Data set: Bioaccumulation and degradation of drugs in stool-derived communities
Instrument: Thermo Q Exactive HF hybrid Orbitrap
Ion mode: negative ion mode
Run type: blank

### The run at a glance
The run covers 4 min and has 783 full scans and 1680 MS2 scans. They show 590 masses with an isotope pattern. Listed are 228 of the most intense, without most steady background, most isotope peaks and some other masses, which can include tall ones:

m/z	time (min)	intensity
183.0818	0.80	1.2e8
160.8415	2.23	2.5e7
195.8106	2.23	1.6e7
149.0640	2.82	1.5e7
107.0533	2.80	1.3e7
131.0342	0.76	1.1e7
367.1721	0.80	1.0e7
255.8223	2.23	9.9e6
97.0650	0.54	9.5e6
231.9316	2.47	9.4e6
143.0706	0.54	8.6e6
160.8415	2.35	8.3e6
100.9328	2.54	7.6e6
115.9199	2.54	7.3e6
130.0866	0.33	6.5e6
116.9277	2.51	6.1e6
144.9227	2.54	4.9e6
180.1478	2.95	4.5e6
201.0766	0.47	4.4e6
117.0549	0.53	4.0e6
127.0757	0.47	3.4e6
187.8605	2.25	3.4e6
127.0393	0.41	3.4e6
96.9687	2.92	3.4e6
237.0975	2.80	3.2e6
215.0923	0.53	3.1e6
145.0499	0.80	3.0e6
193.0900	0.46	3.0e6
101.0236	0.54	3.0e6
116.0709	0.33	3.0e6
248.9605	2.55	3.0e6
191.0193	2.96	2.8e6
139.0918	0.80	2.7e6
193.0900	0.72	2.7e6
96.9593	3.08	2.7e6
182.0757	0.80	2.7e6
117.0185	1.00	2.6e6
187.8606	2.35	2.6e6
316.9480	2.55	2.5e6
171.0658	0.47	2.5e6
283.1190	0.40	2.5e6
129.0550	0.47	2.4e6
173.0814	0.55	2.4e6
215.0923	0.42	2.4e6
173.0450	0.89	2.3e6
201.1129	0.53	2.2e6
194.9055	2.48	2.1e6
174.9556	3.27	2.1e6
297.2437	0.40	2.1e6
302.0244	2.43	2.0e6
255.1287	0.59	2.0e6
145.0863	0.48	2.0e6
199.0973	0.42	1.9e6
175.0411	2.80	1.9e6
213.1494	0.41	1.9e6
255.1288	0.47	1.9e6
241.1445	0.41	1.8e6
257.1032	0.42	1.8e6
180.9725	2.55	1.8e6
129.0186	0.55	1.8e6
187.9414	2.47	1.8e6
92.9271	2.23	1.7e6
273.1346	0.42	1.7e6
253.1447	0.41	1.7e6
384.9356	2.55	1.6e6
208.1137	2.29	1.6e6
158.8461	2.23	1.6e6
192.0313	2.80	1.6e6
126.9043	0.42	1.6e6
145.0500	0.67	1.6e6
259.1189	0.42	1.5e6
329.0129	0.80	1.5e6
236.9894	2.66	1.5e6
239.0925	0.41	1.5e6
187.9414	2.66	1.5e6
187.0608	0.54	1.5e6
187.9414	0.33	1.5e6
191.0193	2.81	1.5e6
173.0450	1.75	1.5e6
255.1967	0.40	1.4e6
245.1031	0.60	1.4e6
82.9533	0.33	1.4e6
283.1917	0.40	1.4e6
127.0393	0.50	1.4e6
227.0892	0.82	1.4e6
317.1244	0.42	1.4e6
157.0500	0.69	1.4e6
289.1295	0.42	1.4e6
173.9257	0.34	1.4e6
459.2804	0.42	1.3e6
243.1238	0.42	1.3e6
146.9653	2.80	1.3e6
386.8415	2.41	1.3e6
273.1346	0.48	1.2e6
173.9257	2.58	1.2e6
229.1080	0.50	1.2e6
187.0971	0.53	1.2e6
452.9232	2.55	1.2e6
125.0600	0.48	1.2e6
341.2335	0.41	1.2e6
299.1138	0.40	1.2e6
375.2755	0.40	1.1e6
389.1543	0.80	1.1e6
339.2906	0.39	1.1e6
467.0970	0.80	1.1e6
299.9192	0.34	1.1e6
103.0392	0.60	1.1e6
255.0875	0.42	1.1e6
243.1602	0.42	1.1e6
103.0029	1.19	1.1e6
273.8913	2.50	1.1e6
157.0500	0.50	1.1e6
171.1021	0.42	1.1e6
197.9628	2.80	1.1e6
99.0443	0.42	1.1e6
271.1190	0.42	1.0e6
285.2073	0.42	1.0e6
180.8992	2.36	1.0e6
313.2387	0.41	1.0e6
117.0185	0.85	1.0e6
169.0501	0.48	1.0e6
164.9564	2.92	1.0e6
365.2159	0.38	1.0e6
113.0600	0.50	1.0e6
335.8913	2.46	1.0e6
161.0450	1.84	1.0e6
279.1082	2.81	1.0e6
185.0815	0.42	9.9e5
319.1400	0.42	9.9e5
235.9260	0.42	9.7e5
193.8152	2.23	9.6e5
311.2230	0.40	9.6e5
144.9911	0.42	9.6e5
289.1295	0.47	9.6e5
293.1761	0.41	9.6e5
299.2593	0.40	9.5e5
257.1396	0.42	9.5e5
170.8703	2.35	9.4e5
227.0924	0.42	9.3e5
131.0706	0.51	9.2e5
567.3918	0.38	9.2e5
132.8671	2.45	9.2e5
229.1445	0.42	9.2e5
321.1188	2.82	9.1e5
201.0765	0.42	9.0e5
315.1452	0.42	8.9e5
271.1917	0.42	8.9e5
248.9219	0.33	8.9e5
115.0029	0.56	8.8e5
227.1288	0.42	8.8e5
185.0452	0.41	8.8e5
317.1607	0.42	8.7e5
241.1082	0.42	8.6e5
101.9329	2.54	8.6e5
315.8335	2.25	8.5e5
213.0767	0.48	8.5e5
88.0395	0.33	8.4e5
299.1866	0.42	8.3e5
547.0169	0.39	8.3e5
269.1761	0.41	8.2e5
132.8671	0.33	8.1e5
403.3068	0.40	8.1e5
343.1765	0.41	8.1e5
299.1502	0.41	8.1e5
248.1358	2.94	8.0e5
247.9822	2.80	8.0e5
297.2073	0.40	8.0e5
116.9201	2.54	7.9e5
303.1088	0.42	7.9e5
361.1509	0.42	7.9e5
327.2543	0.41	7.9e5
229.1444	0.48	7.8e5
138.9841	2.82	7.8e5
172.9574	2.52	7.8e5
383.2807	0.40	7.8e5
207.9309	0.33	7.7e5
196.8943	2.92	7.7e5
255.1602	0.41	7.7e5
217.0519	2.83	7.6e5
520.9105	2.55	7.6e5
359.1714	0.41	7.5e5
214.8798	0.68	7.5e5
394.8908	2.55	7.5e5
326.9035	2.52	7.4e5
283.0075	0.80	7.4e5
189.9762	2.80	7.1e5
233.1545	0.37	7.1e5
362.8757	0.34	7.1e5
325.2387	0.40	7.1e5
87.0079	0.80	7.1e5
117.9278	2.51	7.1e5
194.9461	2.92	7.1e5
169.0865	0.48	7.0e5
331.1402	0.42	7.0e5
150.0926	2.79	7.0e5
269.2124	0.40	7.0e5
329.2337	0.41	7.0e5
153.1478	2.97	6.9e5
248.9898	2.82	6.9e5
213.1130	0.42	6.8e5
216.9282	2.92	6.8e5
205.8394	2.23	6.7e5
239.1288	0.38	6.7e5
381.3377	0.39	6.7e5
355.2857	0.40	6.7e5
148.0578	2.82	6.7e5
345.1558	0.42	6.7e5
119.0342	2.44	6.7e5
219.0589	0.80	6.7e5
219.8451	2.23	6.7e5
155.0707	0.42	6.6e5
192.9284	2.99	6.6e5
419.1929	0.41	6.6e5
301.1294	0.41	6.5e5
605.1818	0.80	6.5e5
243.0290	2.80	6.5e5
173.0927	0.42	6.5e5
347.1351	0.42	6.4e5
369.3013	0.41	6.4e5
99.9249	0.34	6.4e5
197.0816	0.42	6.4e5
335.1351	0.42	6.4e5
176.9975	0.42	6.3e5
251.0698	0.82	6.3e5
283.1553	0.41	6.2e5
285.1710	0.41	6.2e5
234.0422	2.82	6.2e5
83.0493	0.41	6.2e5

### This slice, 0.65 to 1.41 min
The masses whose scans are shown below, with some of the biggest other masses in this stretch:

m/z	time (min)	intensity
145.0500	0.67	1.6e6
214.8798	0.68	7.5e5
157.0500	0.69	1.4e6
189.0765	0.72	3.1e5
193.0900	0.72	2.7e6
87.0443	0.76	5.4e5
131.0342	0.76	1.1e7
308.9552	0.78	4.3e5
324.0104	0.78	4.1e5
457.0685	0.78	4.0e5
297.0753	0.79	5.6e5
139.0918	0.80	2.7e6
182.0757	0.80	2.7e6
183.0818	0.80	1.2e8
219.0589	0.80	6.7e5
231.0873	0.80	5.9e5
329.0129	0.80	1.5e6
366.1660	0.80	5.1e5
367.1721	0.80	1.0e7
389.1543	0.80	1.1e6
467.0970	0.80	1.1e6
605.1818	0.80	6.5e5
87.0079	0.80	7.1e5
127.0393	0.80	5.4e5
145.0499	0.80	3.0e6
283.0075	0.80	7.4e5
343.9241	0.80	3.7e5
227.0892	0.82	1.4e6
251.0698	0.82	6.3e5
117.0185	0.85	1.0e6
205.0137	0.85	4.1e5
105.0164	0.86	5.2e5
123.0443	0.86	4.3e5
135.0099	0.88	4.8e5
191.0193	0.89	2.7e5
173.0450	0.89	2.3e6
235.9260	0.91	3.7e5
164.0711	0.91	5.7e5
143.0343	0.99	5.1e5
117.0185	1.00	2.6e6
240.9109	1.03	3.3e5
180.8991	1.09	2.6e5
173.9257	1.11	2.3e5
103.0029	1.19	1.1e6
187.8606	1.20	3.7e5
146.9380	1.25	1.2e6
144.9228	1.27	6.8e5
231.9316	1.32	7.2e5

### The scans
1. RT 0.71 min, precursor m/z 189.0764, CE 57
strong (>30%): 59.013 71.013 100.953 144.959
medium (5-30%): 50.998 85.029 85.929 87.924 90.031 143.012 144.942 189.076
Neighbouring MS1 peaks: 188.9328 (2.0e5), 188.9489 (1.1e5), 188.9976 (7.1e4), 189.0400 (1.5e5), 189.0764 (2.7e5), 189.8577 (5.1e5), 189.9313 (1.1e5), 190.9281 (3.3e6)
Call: Composition C8H13O5-; not identified further. This scan alone may not settle the call. Much of the strong signal is not assigned to this ion. The spectrum may be mixed.

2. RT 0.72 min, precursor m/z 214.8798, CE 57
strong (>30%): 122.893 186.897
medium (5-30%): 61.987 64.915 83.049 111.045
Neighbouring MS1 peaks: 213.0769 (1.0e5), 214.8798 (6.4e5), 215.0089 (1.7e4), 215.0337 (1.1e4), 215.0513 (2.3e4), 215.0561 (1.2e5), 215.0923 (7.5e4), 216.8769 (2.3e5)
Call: Reads as inorganic or metal-containing ion. (p = 0.80)

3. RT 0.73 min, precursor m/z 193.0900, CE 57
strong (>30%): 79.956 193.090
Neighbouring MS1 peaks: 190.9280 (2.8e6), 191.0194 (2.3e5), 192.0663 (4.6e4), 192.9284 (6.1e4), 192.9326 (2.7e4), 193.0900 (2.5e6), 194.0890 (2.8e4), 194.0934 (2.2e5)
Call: Composition C8H17O3S-; not identified further. This scan alone may not settle the call.

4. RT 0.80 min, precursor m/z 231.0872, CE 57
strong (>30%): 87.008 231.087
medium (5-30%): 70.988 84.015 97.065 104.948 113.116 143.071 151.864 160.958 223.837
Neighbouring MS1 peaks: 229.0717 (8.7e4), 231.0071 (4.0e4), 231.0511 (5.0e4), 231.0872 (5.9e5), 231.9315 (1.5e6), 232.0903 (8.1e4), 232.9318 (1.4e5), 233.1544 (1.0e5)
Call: Best ion formula, uncertain: C10H15O6-. This scan alone may not settle the call.

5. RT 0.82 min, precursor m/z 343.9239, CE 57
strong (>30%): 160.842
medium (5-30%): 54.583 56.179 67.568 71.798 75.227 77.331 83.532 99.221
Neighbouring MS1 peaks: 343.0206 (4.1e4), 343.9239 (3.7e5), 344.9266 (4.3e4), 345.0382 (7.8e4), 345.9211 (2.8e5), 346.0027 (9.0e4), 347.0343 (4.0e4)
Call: Reads as inorganic or metal-containing ion. This scan alone may not settle the call. (p = 0.78)

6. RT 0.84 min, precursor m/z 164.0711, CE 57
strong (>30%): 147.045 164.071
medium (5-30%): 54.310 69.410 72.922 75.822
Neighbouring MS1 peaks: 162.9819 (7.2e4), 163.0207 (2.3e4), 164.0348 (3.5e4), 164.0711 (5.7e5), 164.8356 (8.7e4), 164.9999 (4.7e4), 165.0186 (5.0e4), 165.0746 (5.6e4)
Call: Neutral losses: NH3 to 147.045. Likely Phenylalanine, NC(Cc1ccccc1)C(=O)O (C9H11NO2, [M-H]-). This scan alone may not settle the call. (p = 0.86).
Chance of each structure for C9H11NO2 [M-H]-: Phenylalanine, NC(Cc1ccccc1)C(=O)O (86%); none of these (14%)

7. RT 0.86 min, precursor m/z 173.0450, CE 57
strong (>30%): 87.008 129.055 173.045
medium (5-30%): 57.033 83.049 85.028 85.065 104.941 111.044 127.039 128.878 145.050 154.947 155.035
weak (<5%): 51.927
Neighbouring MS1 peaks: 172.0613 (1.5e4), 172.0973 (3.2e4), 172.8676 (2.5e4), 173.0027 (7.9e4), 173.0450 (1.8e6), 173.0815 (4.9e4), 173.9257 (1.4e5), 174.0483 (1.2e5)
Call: Neutral losses: H2O to 155.035, CO to 145.050, CO2 to 129.055, CH2O2 to 127.039. Best ion formula, uncertain: C7H9O5-. This scan alone may not settle the call.

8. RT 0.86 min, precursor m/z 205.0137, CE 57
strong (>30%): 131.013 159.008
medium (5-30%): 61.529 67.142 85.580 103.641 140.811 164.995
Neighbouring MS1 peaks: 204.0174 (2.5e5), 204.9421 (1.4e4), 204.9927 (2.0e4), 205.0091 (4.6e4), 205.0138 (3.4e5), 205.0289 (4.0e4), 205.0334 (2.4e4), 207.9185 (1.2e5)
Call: Neutral losses: CH2O2 to 159.008, C2H2O3 to 131.013. Best ion formula, uncertain: C10H5O5-. This scan alone may not settle the call.

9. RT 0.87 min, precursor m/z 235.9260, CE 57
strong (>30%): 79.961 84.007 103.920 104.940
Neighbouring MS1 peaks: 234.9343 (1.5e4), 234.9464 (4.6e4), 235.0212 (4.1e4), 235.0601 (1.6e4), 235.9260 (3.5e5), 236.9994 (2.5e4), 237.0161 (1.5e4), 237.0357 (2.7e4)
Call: Reads as inorganic or metal-containing ion. (p = 0.65)

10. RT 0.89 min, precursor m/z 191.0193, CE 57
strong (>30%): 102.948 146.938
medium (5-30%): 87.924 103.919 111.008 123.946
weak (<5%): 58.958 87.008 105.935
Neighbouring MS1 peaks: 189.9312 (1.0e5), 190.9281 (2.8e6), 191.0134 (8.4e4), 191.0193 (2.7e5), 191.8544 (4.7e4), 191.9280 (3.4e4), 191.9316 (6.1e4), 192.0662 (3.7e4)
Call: Composition C6H7O7-; not identified further. This scan alone may not settle the call. Much of the strong signal is not assigned to this ion. The spectrum may be mixed.

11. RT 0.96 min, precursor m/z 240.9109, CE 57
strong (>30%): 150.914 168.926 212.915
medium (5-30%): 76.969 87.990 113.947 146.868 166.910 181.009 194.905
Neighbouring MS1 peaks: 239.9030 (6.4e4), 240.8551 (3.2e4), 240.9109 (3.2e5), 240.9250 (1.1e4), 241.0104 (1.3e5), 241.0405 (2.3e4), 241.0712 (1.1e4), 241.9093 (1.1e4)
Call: Reads as inorganic or metal-containing ion. (p = 0.80)

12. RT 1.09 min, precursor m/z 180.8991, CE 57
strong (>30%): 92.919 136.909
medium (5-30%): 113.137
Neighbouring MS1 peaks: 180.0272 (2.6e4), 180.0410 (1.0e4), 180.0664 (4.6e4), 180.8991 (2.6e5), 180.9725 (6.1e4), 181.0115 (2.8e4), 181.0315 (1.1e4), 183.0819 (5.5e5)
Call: Reads as inorganic or metal-containing ion. This scan alone may not settle the call. (p = 0.78)

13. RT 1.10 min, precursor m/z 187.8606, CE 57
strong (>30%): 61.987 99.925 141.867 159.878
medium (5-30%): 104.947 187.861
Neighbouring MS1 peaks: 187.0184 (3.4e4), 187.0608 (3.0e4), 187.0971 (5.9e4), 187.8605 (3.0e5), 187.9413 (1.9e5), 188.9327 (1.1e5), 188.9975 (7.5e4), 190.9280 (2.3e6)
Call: Reads as inorganic or metal-containing ion. (p = 0.80)

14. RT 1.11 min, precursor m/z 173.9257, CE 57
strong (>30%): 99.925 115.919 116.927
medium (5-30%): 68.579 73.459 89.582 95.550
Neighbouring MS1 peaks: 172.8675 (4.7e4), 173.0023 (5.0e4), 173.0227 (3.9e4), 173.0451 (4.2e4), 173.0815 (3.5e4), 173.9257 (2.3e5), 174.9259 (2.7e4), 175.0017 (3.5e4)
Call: Reads as metal adduct ion. (p = 0.86)

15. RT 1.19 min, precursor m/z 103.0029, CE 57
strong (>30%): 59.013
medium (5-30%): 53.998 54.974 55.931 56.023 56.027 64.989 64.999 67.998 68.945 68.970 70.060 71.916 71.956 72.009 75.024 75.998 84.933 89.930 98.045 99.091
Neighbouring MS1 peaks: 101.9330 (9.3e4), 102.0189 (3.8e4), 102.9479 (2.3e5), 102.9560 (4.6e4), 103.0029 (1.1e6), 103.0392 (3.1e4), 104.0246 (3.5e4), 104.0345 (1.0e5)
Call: Neutral losses: CO2 to 59.013.

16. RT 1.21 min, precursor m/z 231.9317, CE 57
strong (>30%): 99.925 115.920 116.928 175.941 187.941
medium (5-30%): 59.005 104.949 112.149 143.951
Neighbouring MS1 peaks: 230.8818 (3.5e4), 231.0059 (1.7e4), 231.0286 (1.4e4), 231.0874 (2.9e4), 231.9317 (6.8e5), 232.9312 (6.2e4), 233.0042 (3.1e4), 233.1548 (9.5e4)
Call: Reads as inorganic or metal-containing ion. (p = 0.80)

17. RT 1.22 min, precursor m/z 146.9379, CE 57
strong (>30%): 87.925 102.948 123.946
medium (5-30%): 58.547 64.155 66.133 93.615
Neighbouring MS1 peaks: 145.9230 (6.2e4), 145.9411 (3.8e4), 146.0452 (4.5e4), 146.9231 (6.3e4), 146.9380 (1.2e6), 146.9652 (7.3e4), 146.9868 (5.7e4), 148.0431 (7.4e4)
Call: Reads as iron adduct ion (FeC2H3O4-). (p = 0.96)

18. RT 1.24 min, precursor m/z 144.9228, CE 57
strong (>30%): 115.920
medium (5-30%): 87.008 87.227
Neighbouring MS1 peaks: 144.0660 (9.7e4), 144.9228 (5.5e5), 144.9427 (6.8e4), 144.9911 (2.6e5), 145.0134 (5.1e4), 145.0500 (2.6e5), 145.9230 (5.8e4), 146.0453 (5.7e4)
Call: Reads as inorganic or metal-containing ion. This scan alone may not settle the call. (p = 0.78) The spectrum may be mixed.

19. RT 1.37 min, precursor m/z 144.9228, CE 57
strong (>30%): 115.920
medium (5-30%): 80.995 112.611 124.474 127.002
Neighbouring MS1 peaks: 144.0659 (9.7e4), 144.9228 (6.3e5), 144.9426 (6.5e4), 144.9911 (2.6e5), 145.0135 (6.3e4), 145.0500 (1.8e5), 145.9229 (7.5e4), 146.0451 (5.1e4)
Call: Reads as inorganic or metal-containing ion. This scan alone may not settle the call. (p = 0.78) The spectrum may be mixed.

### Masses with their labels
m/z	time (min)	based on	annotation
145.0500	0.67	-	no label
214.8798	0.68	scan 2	probably an inorganic or metal-containing ion
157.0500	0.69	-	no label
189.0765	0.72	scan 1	probably C8H13O5- (the spectrum may be mixed)
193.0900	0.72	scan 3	probably C8H17O3S-
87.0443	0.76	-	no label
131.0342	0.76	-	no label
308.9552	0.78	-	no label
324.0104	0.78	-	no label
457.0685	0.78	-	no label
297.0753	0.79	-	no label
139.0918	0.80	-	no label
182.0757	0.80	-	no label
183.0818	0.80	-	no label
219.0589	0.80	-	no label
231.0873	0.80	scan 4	tentatively C10H15O6-
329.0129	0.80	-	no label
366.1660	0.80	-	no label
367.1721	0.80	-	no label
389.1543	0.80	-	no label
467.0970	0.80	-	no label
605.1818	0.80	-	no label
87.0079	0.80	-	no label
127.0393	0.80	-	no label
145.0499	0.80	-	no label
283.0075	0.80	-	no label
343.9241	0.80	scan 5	probably an inorganic or metal-containing ion
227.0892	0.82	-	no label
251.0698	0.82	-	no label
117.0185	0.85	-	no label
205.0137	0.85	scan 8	tentatively C10H5O5-
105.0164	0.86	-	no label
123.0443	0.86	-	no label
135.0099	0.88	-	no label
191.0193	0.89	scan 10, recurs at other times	probably C6H7O7- (the spectrum may be mixed) (perhaps background, or a peak's tail)
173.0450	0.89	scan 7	tentatively C7H9O5-
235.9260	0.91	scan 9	probably an inorganic or metal-containing ion
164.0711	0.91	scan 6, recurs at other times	likely Phenylalanine, C9H11NO2 [M-H]- (perhaps background, or a peak's tail)
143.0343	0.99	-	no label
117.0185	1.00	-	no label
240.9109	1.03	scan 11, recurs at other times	probably an inorganic or metal-containing ion (perhaps background, or a peak's tail)
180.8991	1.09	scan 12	probably an inorganic or metal-containing ion
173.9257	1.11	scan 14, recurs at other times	probably a metal adduct ion (perhaps background, or a peak's tail)
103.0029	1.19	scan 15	no label
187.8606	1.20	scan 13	probably an inorganic or metal-containing ion
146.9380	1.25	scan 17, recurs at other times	probably an iron adduct ion (perhaps background, or a peak's tail)
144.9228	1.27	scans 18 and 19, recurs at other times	probably an inorganic or metal-containing ion (perhaps background, or a peak's tail)
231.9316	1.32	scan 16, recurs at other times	probably an inorganic or metal-containing ion (perhaps background, or a peak's tail)